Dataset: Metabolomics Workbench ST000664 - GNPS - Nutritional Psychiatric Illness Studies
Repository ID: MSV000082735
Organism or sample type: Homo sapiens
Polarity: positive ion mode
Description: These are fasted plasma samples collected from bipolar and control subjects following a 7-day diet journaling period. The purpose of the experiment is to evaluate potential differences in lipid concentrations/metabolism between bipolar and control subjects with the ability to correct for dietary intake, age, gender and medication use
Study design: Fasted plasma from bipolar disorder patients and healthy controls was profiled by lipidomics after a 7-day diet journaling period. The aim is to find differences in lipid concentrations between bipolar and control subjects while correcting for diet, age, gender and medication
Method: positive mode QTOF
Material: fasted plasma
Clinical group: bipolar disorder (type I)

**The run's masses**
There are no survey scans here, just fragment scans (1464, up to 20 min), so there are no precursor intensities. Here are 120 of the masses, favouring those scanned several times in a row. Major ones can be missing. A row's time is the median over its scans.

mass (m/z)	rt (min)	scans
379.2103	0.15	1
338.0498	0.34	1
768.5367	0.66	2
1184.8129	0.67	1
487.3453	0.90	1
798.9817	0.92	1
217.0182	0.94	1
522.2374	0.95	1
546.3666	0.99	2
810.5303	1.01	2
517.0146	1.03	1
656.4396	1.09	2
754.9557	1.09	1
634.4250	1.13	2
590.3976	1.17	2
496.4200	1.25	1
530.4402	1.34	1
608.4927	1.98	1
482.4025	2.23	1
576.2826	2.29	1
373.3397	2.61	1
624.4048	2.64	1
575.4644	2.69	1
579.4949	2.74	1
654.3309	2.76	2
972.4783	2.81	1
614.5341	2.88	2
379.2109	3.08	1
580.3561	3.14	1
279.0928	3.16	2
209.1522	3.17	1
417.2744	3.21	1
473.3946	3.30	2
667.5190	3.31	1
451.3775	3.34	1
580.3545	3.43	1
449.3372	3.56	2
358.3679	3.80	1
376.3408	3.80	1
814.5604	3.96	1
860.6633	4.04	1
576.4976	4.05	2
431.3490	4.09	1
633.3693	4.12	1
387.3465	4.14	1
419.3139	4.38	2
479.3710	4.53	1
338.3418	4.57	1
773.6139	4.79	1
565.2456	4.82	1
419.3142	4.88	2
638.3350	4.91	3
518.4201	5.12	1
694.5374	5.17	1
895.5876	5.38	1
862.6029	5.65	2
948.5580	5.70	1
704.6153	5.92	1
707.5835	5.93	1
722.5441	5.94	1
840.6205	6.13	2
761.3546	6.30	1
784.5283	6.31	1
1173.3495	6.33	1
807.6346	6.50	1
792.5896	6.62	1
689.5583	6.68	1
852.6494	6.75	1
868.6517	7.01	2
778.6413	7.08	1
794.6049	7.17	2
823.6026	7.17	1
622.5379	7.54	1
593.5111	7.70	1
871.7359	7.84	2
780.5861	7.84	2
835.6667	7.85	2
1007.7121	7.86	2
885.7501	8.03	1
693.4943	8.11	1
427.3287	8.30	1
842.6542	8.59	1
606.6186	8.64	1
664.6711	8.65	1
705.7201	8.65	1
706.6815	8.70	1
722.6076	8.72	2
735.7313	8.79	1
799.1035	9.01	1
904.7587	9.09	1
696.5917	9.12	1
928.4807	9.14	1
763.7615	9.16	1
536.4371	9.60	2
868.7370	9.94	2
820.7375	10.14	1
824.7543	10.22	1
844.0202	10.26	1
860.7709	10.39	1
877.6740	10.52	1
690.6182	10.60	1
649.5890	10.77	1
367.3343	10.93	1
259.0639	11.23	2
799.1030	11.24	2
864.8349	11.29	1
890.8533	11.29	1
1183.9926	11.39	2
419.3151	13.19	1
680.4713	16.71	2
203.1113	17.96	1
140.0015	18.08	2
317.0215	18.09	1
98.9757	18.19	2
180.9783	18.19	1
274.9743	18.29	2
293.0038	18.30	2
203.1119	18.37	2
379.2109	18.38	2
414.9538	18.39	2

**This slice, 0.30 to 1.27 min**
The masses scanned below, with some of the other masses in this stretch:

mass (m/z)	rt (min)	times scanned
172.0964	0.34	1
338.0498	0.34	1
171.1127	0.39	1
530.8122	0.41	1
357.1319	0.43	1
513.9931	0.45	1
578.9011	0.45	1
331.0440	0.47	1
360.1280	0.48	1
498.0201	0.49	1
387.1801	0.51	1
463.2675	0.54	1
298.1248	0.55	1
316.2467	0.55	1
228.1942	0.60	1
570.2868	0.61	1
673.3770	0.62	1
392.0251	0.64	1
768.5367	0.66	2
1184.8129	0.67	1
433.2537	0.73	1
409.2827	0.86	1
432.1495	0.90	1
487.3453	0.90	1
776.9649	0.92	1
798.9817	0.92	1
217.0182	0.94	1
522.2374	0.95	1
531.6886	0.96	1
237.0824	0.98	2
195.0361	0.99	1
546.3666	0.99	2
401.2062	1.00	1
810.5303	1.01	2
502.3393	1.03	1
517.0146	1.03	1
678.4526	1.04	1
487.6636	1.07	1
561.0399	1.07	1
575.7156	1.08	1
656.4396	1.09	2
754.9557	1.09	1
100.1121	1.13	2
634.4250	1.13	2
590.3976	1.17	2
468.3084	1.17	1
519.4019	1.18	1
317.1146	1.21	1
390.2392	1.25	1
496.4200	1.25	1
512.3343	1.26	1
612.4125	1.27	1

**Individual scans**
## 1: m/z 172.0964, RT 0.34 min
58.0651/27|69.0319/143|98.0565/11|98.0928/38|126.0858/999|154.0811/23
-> Best formula C8H13NO3 as [M+H]+; not identified further.

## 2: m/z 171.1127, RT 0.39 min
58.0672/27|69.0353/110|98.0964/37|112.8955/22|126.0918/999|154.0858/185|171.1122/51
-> Levetiracetam, C8H14N2O2, [M+H]+, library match (level 2). SMILES CCC(C(N)=O)N1CCCC1=O.
Peak formulas, by exact mass: m/z 171.1122 precursor; m/z 154.0858 C8H12NO2+ (loss of NH3); m/z 126.0918 C7H12NO+ (loss of CH3NO); m/z 98.0964 C6H12N+ (loss of C2H3NO2)

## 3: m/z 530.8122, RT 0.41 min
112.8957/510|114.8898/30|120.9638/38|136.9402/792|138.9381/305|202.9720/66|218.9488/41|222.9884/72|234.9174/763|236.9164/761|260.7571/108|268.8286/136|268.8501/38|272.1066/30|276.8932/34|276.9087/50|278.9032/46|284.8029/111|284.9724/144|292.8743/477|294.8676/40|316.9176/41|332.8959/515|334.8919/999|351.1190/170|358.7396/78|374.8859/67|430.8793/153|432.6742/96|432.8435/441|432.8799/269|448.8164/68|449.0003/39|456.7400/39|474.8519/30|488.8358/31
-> Likely inorganic or metal-containing ion.

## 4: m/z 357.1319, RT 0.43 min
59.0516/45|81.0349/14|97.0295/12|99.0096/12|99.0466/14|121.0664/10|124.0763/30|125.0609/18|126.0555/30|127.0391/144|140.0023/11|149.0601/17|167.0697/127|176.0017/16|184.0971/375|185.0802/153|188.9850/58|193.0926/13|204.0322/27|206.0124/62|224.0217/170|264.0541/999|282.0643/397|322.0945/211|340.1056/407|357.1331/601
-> Level 2: topiramate | C12H21NO8S | [M+NH4]+ | CC1(C)OC2COC3(COS(N)(=O)=O)OC(C)(C)OC3C2O1 No standard was run, so an isomer is possible. (Organoheterocyclic compounds / Dioxolopyrans).
Peak formulas, by exact mass: m/z 357.1331 precursor; m/z 340.1056 C12H22NO8S+ (loss of NH3); m/z 322.0945 C12H20NO7S+ (loss of H2O + NH3); m/z 282.0643 C9H16NO7S+ (loss of C3H9NO); m/z 264.0541 C9H14NO6S+; m/z 224.0217 C6H10NO6S+ (loss of C6H15NO2); m/z 185.0802 C9H13O4+; m/z 184.0971 C9H14NO3+; m/z 167.0697 C9H11O3+; m/z 127.0391 C6H7O3+

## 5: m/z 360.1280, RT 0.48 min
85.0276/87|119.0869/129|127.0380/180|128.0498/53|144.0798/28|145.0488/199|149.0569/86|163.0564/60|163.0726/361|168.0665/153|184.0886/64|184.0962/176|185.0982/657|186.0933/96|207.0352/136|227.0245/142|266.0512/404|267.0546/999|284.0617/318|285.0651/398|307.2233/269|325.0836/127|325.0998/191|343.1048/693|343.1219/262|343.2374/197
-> Losses from the precursor: C6H8O6 to 184.0962. Low-mass fragments fit 168.0665 C8H10NO3+, 128.0498 C9H6N+, 119.0869 C9H11+.

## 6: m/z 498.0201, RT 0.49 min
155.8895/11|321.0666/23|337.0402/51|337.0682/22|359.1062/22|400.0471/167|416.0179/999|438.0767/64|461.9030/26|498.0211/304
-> Losses from the precursor: H3PO4 to 400.0471. Ranked ion formulas (unconfirmed): C12H20NO16S2+, score 0.08.

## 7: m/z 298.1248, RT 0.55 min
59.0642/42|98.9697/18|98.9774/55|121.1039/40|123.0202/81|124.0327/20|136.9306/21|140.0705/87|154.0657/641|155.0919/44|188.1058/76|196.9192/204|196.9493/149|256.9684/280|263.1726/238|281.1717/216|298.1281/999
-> [M+H]+ of C18H19NOS; best candidate, uncertain: Duloxetine, CNCCC(Oc1cccc2ccccc12)c1cccs1.

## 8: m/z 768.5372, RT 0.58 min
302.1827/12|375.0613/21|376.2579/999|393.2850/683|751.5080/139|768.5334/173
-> Best ion formula, uncertain: C42H70N7O6+. Another ion of the same compound would help confirm this.

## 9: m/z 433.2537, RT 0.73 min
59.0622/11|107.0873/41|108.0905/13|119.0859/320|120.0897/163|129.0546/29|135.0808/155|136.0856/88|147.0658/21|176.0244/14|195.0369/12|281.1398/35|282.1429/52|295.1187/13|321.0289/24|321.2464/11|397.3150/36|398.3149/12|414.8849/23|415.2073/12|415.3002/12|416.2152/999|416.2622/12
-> Low-mass fragments fit 119.0859 C9H11+. Ranked ion formulas (unconfirmed): C20H37N2O8+, score 0.21.

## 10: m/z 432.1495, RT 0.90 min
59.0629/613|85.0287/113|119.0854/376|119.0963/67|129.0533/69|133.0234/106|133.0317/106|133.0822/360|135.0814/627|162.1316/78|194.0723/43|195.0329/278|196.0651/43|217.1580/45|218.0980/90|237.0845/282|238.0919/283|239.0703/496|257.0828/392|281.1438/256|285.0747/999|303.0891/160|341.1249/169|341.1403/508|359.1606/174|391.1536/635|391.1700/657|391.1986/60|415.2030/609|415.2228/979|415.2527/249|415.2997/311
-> Low-mass fragments fit 135.0814 C9H11O+, 119.0854 C9H11+, 85.0287 C4H5O2+.

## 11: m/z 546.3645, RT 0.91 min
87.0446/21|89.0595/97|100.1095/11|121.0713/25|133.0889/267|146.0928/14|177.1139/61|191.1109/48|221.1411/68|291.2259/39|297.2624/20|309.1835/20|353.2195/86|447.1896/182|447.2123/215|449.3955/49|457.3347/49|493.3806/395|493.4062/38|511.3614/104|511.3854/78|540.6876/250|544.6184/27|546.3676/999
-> Low-mass fragments fit 89.0595 C4H9O2+, 87.0446 C4H7O2+.

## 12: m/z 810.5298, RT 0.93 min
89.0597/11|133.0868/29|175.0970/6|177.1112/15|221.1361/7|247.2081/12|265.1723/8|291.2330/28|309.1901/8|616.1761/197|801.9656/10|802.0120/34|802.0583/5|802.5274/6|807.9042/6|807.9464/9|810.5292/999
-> Low-mass fragments fit 133.0868 C6H13O3+, 89.0597 C4H9O2+.

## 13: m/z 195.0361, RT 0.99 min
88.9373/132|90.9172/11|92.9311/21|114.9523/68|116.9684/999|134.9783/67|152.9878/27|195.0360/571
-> Likely inorganic or metal-containing ion.

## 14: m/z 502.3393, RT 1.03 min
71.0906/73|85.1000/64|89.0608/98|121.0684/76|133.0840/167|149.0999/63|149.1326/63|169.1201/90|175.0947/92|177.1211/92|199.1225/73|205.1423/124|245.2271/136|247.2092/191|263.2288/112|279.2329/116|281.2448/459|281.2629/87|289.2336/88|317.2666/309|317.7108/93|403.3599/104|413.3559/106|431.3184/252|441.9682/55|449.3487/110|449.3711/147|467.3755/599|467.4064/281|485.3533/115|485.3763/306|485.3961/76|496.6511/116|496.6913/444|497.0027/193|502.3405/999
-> Best ion formula, uncertain: C23H52NO8S+. This spectrum alone may not be enough to confirm it.

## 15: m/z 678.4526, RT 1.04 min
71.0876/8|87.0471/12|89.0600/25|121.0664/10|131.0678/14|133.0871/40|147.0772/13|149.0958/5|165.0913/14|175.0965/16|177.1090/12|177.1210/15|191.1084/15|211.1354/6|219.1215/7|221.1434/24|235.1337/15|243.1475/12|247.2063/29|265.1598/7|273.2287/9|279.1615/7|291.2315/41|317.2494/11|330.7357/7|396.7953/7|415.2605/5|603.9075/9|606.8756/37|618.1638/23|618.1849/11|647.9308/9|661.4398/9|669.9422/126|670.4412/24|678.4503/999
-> Low-mass fragments fit 133.0871 C6H13O3+, 89.0600 C4H9O2+.

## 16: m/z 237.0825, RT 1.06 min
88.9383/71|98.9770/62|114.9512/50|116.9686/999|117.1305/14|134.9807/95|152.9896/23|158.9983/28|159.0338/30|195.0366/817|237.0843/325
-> Likely inorganic or metal-containing ion.

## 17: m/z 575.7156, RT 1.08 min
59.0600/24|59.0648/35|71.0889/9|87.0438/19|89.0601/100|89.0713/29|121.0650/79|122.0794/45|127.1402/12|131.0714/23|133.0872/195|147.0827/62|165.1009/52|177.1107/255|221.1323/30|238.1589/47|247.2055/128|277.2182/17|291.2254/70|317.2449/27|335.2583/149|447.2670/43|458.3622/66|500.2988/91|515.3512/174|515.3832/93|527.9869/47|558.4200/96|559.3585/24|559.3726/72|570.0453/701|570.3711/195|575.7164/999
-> Low-mass fragments fit 133.0872 C6H13O3+, 89.0601 C4H9O2+.

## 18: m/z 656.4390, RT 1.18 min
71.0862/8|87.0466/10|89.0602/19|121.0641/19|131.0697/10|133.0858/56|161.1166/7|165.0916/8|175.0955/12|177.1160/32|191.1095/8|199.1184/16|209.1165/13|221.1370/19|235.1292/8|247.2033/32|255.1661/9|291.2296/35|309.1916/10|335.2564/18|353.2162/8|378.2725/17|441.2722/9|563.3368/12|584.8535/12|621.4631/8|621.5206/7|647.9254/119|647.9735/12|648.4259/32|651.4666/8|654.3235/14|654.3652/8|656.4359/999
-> Low-mass fragments fit 89.0602 C4H9O2+, 71.0862 C5H11+.

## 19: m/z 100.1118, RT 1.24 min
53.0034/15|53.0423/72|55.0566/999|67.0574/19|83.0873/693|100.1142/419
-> Ion formula C6H14N+; adduct and structure open.

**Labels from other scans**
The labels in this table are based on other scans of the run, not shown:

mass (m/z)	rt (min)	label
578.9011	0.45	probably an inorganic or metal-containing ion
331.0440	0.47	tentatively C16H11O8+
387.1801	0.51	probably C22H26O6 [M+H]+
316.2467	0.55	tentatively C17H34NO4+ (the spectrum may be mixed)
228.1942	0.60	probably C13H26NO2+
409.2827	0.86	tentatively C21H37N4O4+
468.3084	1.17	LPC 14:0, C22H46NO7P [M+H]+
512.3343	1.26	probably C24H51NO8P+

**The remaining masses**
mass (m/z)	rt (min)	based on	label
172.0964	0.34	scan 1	probably C8H13NO3 [M+H]+
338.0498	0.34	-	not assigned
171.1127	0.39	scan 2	putatively Levetiracetam, C8H14N2O2 [M+H]+
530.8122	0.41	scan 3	probably an inorganic or metal-containing ion
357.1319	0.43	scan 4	putatively topiramate or an isomer, C12H21NO8S [M+NH4]+
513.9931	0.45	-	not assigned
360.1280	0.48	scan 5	not assigned
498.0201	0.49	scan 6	not assigned
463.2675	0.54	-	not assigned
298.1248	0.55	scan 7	tentatively Duloxetine, C18H19NOS [M+H]+
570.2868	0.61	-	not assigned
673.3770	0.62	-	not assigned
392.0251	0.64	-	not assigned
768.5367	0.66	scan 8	tentatively C42H70N7O6+
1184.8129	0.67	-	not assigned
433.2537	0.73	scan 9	not assigned
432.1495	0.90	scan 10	not assigned
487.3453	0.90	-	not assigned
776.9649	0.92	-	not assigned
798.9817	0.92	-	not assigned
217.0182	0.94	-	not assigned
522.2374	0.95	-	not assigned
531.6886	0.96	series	likely a PEG-type polymer or detergent, one of a series 44.026 Da apart in neutral mass
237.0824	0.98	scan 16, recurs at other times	probably an inorganic or metal-containing ion (perhaps background, or a peak's tail)
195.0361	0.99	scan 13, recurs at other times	probably an inorganic or metal-containing ion (perhaps background, or a peak's tail)
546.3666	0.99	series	likely a PEG-type polymer or detergent, one of a series 44.026 Da apart in neutral mass
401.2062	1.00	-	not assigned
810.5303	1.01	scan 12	not assigned
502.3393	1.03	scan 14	tentatively C23H52NO8S+, in a PEG-type series, so probably a contaminant
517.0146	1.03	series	likely a PEG-type polymer or detergent, one of a series 44.026 Da apart in neutral mass
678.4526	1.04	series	likely a PEG-type polymer or detergent, one of a series 44.026 Da apart in neutral mass
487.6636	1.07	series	likely a PEG-type polymer or detergent, one of a series 44.026 Da apart in neutral mass
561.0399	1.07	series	likely a PEG-type polymer or detergent, one of a series 44.026 Da apart in neutral mass
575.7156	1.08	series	likely a PEG-type polymer or detergent, one of a series 44.026 Da apart in neutral mass
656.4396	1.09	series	likely a PEG-type polymer or detergent, one of a series 44.026 Da apart in neutral mass
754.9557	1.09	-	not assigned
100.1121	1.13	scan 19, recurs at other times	probably C6H14N+ (perhaps background, or a peak's tail)
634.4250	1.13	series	likely a PEG-type polymer or detergent, one of a series 44.026 Da apart in neutral mass
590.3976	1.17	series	likely a PEG-type polymer or detergent, one of a series 44.026 Da apart in neutral mass
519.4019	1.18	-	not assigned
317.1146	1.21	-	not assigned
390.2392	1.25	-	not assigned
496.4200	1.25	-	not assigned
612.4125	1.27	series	likely a PEG-type polymer or detergent, one of a series 44.026 Da apart in neutral mass